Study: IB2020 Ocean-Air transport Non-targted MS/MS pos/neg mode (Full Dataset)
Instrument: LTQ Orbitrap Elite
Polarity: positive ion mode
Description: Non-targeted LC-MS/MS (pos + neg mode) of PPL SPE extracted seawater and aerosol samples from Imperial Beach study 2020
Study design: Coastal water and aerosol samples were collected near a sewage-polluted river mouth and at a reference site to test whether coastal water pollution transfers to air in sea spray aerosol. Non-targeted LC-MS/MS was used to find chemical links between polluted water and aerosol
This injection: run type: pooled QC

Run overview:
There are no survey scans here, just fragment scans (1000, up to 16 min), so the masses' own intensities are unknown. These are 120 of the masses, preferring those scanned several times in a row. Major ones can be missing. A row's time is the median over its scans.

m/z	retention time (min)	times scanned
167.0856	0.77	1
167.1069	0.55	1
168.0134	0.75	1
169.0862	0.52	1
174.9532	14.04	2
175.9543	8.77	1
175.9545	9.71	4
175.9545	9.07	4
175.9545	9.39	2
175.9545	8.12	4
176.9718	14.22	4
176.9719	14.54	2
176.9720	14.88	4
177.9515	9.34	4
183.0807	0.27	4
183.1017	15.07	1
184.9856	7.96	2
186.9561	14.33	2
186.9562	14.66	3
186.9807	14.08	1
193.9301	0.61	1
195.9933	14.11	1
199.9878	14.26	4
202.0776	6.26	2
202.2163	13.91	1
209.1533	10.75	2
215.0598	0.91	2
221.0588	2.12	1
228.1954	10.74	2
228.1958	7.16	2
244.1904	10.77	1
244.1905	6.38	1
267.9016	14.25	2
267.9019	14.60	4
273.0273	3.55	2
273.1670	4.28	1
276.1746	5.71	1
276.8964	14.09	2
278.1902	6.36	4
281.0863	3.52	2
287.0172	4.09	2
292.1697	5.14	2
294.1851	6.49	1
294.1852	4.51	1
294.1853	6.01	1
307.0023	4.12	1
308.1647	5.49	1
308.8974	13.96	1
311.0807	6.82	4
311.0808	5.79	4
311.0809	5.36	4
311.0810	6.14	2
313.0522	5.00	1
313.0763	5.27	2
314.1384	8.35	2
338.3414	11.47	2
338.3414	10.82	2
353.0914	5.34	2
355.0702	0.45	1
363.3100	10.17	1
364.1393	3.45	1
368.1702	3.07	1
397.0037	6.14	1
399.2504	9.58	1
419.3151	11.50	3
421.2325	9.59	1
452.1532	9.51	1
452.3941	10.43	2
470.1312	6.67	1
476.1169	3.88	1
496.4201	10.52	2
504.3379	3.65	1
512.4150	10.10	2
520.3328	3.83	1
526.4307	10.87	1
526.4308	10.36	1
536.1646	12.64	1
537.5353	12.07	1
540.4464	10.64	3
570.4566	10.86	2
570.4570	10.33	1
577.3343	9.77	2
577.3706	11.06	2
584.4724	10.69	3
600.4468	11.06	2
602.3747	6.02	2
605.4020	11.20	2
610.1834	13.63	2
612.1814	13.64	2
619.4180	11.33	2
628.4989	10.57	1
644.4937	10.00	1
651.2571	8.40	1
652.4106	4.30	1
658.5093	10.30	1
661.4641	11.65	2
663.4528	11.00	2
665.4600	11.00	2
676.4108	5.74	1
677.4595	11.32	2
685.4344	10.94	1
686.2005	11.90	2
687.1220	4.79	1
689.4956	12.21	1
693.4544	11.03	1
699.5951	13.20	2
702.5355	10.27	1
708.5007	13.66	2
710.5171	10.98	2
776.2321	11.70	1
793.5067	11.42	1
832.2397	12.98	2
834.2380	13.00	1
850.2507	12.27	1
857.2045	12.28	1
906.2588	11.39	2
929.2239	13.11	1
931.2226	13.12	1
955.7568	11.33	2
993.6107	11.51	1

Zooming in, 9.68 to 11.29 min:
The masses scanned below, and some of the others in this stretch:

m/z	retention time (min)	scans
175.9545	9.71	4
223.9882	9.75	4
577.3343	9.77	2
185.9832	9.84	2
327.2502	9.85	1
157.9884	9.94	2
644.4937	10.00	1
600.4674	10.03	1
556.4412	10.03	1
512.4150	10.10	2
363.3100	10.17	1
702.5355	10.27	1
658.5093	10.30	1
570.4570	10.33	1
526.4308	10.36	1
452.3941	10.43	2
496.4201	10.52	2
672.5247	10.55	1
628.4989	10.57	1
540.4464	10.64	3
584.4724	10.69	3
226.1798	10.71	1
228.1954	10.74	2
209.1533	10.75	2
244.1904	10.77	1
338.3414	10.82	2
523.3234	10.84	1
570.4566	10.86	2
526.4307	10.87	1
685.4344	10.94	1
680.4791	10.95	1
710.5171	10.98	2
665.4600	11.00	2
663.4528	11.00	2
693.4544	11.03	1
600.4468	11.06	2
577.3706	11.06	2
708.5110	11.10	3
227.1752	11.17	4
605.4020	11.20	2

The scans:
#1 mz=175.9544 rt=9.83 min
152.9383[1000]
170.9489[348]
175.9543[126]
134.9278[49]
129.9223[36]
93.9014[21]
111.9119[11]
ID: Reads as inorganic or metal-containing ion. Confidence 0.80.

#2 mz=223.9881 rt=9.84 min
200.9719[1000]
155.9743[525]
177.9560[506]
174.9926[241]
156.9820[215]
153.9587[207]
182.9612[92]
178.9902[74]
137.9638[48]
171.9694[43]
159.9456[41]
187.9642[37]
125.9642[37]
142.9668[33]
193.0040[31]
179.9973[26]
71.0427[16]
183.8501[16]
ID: Reads as inorganic or metal-containing ion. Confidence 0.80.

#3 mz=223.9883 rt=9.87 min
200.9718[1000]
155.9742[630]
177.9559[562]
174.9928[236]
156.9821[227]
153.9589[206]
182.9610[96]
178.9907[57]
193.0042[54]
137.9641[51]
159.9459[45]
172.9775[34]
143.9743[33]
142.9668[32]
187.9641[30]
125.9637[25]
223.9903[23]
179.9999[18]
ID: Reads as inorganic or metal-containing ion. Confidence 0.80.

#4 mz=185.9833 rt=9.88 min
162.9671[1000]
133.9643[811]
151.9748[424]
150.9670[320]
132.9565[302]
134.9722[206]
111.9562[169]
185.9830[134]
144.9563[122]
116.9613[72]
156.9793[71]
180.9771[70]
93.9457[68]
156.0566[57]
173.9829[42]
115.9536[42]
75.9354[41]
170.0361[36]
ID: Reads as inorganic or metal-containing ion. Confidence 0.80.

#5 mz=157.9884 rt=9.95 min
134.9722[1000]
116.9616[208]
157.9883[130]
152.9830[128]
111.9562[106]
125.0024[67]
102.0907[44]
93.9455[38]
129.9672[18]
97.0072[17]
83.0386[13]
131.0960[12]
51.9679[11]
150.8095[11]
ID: Reads as inorganic or metal-containing ion. Confidence 0.80.

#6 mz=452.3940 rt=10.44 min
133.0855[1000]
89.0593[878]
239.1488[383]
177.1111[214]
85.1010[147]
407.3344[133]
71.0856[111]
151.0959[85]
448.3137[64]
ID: Likely CCCCCCCCCCCCCCOCCOCCOCCOCCOCCO or a close isomer (C24H50O6, [M+NH4]+). Confidence 0.73. Class: Organooxygen compounds.
Peak formulas, by exact mass: m/z 71.0856 C5H11+ | m/z 85.1010 C6H13+ | m/z 151.0959 C6H15O4+ | m/z 239.1488 C10H23O6+ | m/z 407.3344 C22H47O6+ (loss of C2H7N)

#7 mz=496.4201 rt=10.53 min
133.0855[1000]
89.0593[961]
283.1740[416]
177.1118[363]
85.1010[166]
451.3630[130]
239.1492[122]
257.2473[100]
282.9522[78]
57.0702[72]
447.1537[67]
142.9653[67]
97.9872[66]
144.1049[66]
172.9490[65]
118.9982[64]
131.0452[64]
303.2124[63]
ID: Tentatively 3,6,9,12,15,18-Hexaoxadotriacontan-1-ol, CCCCCCCCCCCCCCOCCOCCOCCOCCOCCOCCO or a related isomer (C26H54O7, [M+NH4]+). Confidence 0.57. Class: Organooxygen compounds.
Peak formulas, by exact mass: m/z 57.0702 C4H9+ | m/z 85.1010 C6H13+ | m/z 239.1492 C10H23O6+ | m/z 257.2473 C16H33O2+ | m/z 283.1740 C12H27O7+ | m/z 451.3630 C24H51O7+ (loss of C2H7N)

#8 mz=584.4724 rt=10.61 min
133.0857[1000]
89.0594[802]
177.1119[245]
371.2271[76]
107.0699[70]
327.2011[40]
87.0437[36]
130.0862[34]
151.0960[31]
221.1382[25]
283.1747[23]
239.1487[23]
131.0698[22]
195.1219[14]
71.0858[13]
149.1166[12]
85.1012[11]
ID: Tentatively CCCCCCCCCCCCCCOCCOCCOCCOCCOCCOCCOCCOCCO or a related isomer (C30H62O9, [M+NH4]+). Confidence 0.60. Class: Organooxygen compounds.
Peak formulas, by exact mass: m/z 89.0594 C4H9O2+ | m/z 107.0699 C4H11O3+ | m/z 133.0857 C6H13O3+ | m/z 177.1119 C8H17O4+ | m/z 371.2271 C16H35O9+

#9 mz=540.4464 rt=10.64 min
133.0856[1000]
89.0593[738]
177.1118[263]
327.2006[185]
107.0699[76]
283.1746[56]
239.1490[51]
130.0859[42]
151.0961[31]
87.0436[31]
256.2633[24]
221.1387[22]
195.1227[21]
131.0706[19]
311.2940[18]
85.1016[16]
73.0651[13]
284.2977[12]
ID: Tentatively CCCCCCCCCCCCCCOCCOCCOCCOCCOCCOCCOCCO or a related isomer (C28H58O8, [M+NH4]+). Confidence 0.59. Class: Organooxygen compounds.
Peak formulas, by exact mass: m/z 107.0699 C4H11O3+ | m/z 239.1490 C10H23O6+ | m/z 283.1746 C12H27O7+ | m/z 327.2006 C14H31O8+

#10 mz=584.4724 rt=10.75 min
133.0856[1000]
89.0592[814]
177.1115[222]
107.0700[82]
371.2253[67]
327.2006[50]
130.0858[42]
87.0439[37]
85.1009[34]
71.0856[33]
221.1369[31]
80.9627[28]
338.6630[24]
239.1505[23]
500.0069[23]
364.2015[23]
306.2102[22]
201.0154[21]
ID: Tentatively CCCCCCCCCCCCCCOCCOCCOCCOCCOCCOCCOCCOCCO or a related isomer (C30H62O9, [M+NH4]+). Confidence 0.58. Class: Organooxygen compounds.
Peak formulas, by exact mass: m/z 89.0592 C4H9O2+ | m/z 107.0700 C4H11O3+ | m/z 133.0856 C6H13O3+ | m/z 177.1115 C8H17O4+ | m/z 327.2006 C14H31O8+ | m/z 371.2253 C16H35O9+

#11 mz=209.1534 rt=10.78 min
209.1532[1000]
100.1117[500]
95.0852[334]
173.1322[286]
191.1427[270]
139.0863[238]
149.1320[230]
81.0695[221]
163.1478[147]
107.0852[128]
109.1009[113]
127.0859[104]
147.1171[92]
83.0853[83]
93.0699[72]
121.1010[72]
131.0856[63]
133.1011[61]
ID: Ion formula C13H21O2+; adduct and structure open. Confidence 1.00.
Peak formulas, by exact mass: m/z 81.0695 C6H9+ | m/z 83.0853 C6H11+ | m/z 93.0699 C7H9+ | m/z 95.0852 C7H11+ | m/z 107.0852 C8H11+ | m/z 109.1009 C8H13+ | m/z 121.1010 C9H13+ (loss of C4H8O2) | m/z 131.0856 C10H11+ | m/z 133.1011 C10H13+ (loss of C3H8O2) | m/z 147.1171 C11H15+ (loss of C2H6O2) | m/z 149.1320 C11H17+ (loss of C2H4O2) | m/z 163.1478 C12H19+ (loss of CH2O2) | m/z 173.1322 C13H17+ (loss of 2 H2O) | m/z 191.1427 C13H19O+ (loss of H2O) | m/z 209.1532 precursor

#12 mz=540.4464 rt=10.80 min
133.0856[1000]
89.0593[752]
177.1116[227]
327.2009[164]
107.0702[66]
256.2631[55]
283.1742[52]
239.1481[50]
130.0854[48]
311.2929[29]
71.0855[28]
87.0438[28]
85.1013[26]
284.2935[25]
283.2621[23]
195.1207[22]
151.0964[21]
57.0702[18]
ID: Tentatively CCCCCCCCCCCCCCOCCOCCOCCOCCOCCOCCOCCO or a related isomer (C28H58O8, [M+NH4]+). Confidence 0.59. Class: Organooxygen compounds.
Peak formulas, by exact mass: m/z 107.0702 C4H11O3+ | m/z 239.1481 C10H23O6+ | m/z 256.2631 C16H34NO+ | m/z 283.1742 C12H27O7+ | m/z 327.2009 C14H31O8+

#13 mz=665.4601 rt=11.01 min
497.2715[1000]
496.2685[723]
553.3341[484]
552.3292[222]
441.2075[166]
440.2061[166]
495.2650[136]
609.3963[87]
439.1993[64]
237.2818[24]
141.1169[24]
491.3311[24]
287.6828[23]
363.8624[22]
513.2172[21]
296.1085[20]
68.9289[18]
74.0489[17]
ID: Ion formula probably C42H64O4P+. What was isolated is the M+2 isotope of that ion.

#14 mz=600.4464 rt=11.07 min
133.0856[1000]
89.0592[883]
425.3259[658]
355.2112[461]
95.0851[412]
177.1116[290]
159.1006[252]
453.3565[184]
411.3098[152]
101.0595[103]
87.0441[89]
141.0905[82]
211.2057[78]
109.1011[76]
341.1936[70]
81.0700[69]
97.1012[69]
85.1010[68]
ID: Ion formula probably C33H62NO8+.
Peak formulas, by exact mass: m/z 81.0700 C6H9+ | m/z 85.1010 C6H13+ | m/z 87.0441 C4H7O2+ | m/z 95.0851 C7H11+ | m/z 97.1012 C7H13+ | m/z 101.0595 C5H9O2+ | m/z 109.1011 C8H13+ | m/z 141.0905 C8H13O2+ | m/z 159.1006 C8H15O3+ | m/z 211.2057 C14H27O+ | m/z 355.2112 C19H31O6+ | m/z 411.3098 C24H43O5+ | m/z 425.3259 C25H45O5+ | m/z 453.3565 C27H49O5+

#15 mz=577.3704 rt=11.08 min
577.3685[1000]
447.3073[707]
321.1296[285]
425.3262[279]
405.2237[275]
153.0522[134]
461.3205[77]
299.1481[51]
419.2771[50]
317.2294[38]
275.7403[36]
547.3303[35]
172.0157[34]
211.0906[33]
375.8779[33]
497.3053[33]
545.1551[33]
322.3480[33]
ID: Ion formula probably C31H54NaO8+.
Peak formulas, by exact mass: m/z 153.0522 C6H10NaO3+ | m/z 299.1481 C15H23O6+ | m/z 321.1296 C15H22NaO6+ | m/z 405.2237 C21H34NaO6+ | m/z 425.3262 C25H45O5+ | m/z 447.3073 C25H44NaO5+ | m/z 497.3053 C25H46NaO8+ (loss of C6H8) | m/z 577.3685 precursor

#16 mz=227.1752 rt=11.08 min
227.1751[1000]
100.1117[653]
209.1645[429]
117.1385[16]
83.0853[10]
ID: Tentatively 1,8-diazacyclotetradecane-2,7-dione, O=C1CCCCC(=O)NCCCCCCN1 (C12H22N2O2, [M+H]+). Confidence 0.65.
Chance of each structure for C12H22N2O2 [M+H]+: 1,8-diazacyclotetradecane-2,7-dione, O=C1CCCCC(=O)NCCCCCCN1 (0.65) | other (0.35)
Peak formulas, by exact mass: m/z 100.1117 C6H14N+ | m/z 209.1645 C12H21N2O+ (loss of H2O) | m/z 227.1751 precursor

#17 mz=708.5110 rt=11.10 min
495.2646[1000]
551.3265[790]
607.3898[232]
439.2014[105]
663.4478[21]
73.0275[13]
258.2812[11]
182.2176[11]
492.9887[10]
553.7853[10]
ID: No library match. Tentative formulas, best first: C44H71NO4P+ 0.18.

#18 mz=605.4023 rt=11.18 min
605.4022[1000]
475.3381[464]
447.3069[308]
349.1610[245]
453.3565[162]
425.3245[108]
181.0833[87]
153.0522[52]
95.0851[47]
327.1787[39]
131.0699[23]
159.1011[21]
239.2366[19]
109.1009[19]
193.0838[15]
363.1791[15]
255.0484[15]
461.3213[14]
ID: Ion formula probably C33H58NaO8+.
Peak formulas, by exact mass: m/z 95.0851 C7H11+ | m/z 109.1009 C8H13+ | m/z 131.0699 C6H11O3+ | m/z 153.0522 C6H10NaO3+ | m/z 159.1011 C8H15O3+ | m/z 181.0833 C8H14NaO3+ | m/z 239.2366 C16H31O+ | m/z 327.1787 C17H27O6+ | m/z 349.1610 C17H26NaO6+ | m/z 425.3245 C25H45O5+ | m/z 447.3069 C25H44NaO5+ | m/z 453.3565 C27H49O5+ | m/z 475.3381 C27H48NaO5+ | m/z 605.4022 precursor

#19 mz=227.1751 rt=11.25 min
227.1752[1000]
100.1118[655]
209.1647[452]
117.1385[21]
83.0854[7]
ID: Tentatively 1,8-diazacyclotetradecane-2,7-dione, O=C1CCCCC(=O)NCCCCCCN1 (C12H22N2O2, [M+H]+). Confidence 0.65.
Chance of each structure for C12H22N2O2 [M+H]+: 1,8-diazacyclotetradecane-2,7-dione, O=C1CCCCC(=O)NCCCCCCN1 (0.65) | other (0.35)
Peak formulas, by exact mass: m/z 100.1118 C6H14N+ | m/z 209.1647 C12H21N2O+ (loss of H2O) | m/z 227.1752 precursor

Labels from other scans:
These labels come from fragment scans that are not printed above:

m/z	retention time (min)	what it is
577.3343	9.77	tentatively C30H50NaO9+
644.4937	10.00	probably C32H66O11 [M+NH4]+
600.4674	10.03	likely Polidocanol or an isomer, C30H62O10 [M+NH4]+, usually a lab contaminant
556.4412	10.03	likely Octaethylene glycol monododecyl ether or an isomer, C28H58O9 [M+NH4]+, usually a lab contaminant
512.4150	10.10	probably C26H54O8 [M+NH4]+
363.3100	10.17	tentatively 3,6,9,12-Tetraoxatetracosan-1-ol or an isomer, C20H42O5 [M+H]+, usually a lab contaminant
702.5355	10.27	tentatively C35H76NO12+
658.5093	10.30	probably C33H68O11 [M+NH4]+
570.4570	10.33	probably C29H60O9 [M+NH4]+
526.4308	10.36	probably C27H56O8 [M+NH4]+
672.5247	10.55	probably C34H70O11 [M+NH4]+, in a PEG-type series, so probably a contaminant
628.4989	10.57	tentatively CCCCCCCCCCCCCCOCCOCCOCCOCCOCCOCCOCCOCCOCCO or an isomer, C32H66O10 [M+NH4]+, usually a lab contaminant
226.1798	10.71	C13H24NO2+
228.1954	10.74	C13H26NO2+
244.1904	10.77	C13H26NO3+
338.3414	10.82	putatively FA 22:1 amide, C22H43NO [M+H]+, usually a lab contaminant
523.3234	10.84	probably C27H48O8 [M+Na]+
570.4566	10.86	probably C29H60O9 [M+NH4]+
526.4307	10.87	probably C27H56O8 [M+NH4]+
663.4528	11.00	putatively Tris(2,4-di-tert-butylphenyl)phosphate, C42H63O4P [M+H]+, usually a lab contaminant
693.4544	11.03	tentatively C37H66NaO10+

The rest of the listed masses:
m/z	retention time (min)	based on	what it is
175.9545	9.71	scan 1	probably an inorganic or metal-containing ion
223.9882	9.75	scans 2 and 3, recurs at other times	probably an inorganic or metal-containing ion (perhaps background, or a peak's tail)
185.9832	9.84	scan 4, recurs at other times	probably an inorganic or metal-containing ion (perhaps background, or a peak's tail)
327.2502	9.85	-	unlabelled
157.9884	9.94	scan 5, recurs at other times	probably an inorganic or metal-containing ion (perhaps background, or a peak's tail)
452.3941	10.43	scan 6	likely CCCCCCCCCCCCCCOCCOCCOCCOCCOCCO or an isomer, C24H50O6 [M+NH4]+, usually a lab contaminant
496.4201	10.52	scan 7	tentatively 3,6,9,12,15,18-Hexaoxadotriacontan-1-ol or an isomer, C26H54O7 [M+NH4]+, usually a lab contaminant
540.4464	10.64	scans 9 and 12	tentatively CCCCCCCCCCCCCCOCCOCCOCCOCCOCCOCCOCCO or an isomer, C28H58O8 [M+NH4]+, usually a lab contaminant
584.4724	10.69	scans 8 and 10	tentatively CCCCCCCCCCCCCCOCCOCCOCCOCCOCCOCCOCCOCCO or an isomer, C30H62O9 [M+NH4]+, usually a lab contaminant
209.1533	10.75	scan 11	C13H21O2+
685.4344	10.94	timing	probably [M+Na]+ of the molecule that gives 663.4528 (putatively Tris(2,4-di-tert-butylphenyl)phosphate), usually a lab contaminant
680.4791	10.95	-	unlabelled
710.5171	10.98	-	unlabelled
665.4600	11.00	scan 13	perhaps an isotope peak of C42H64O4P+
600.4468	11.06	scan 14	tentatively C33H62NO8+
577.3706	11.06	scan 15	tentatively C31H54NaO8+
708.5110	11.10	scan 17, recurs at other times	unlabelled (perhaps background, or a peak's tail)
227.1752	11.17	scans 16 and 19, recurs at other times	tentatively 1,8-diazacyclotetradecane-2,7-dione, C12H22N2O2 [M+H]+, usually a lab contaminant (perhaps background, or a peak's tail)
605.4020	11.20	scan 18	tentatively C33H58NaO8+

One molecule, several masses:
- At 11.00 min, 2 masses probably come from one molecule, putatively Tris(2,4-di-tert-butylphenyl)phosphate (C42H63O4P), usually a lab contaminant: 663.4528 [M+H]+ and 685.4344 [M+Na]+.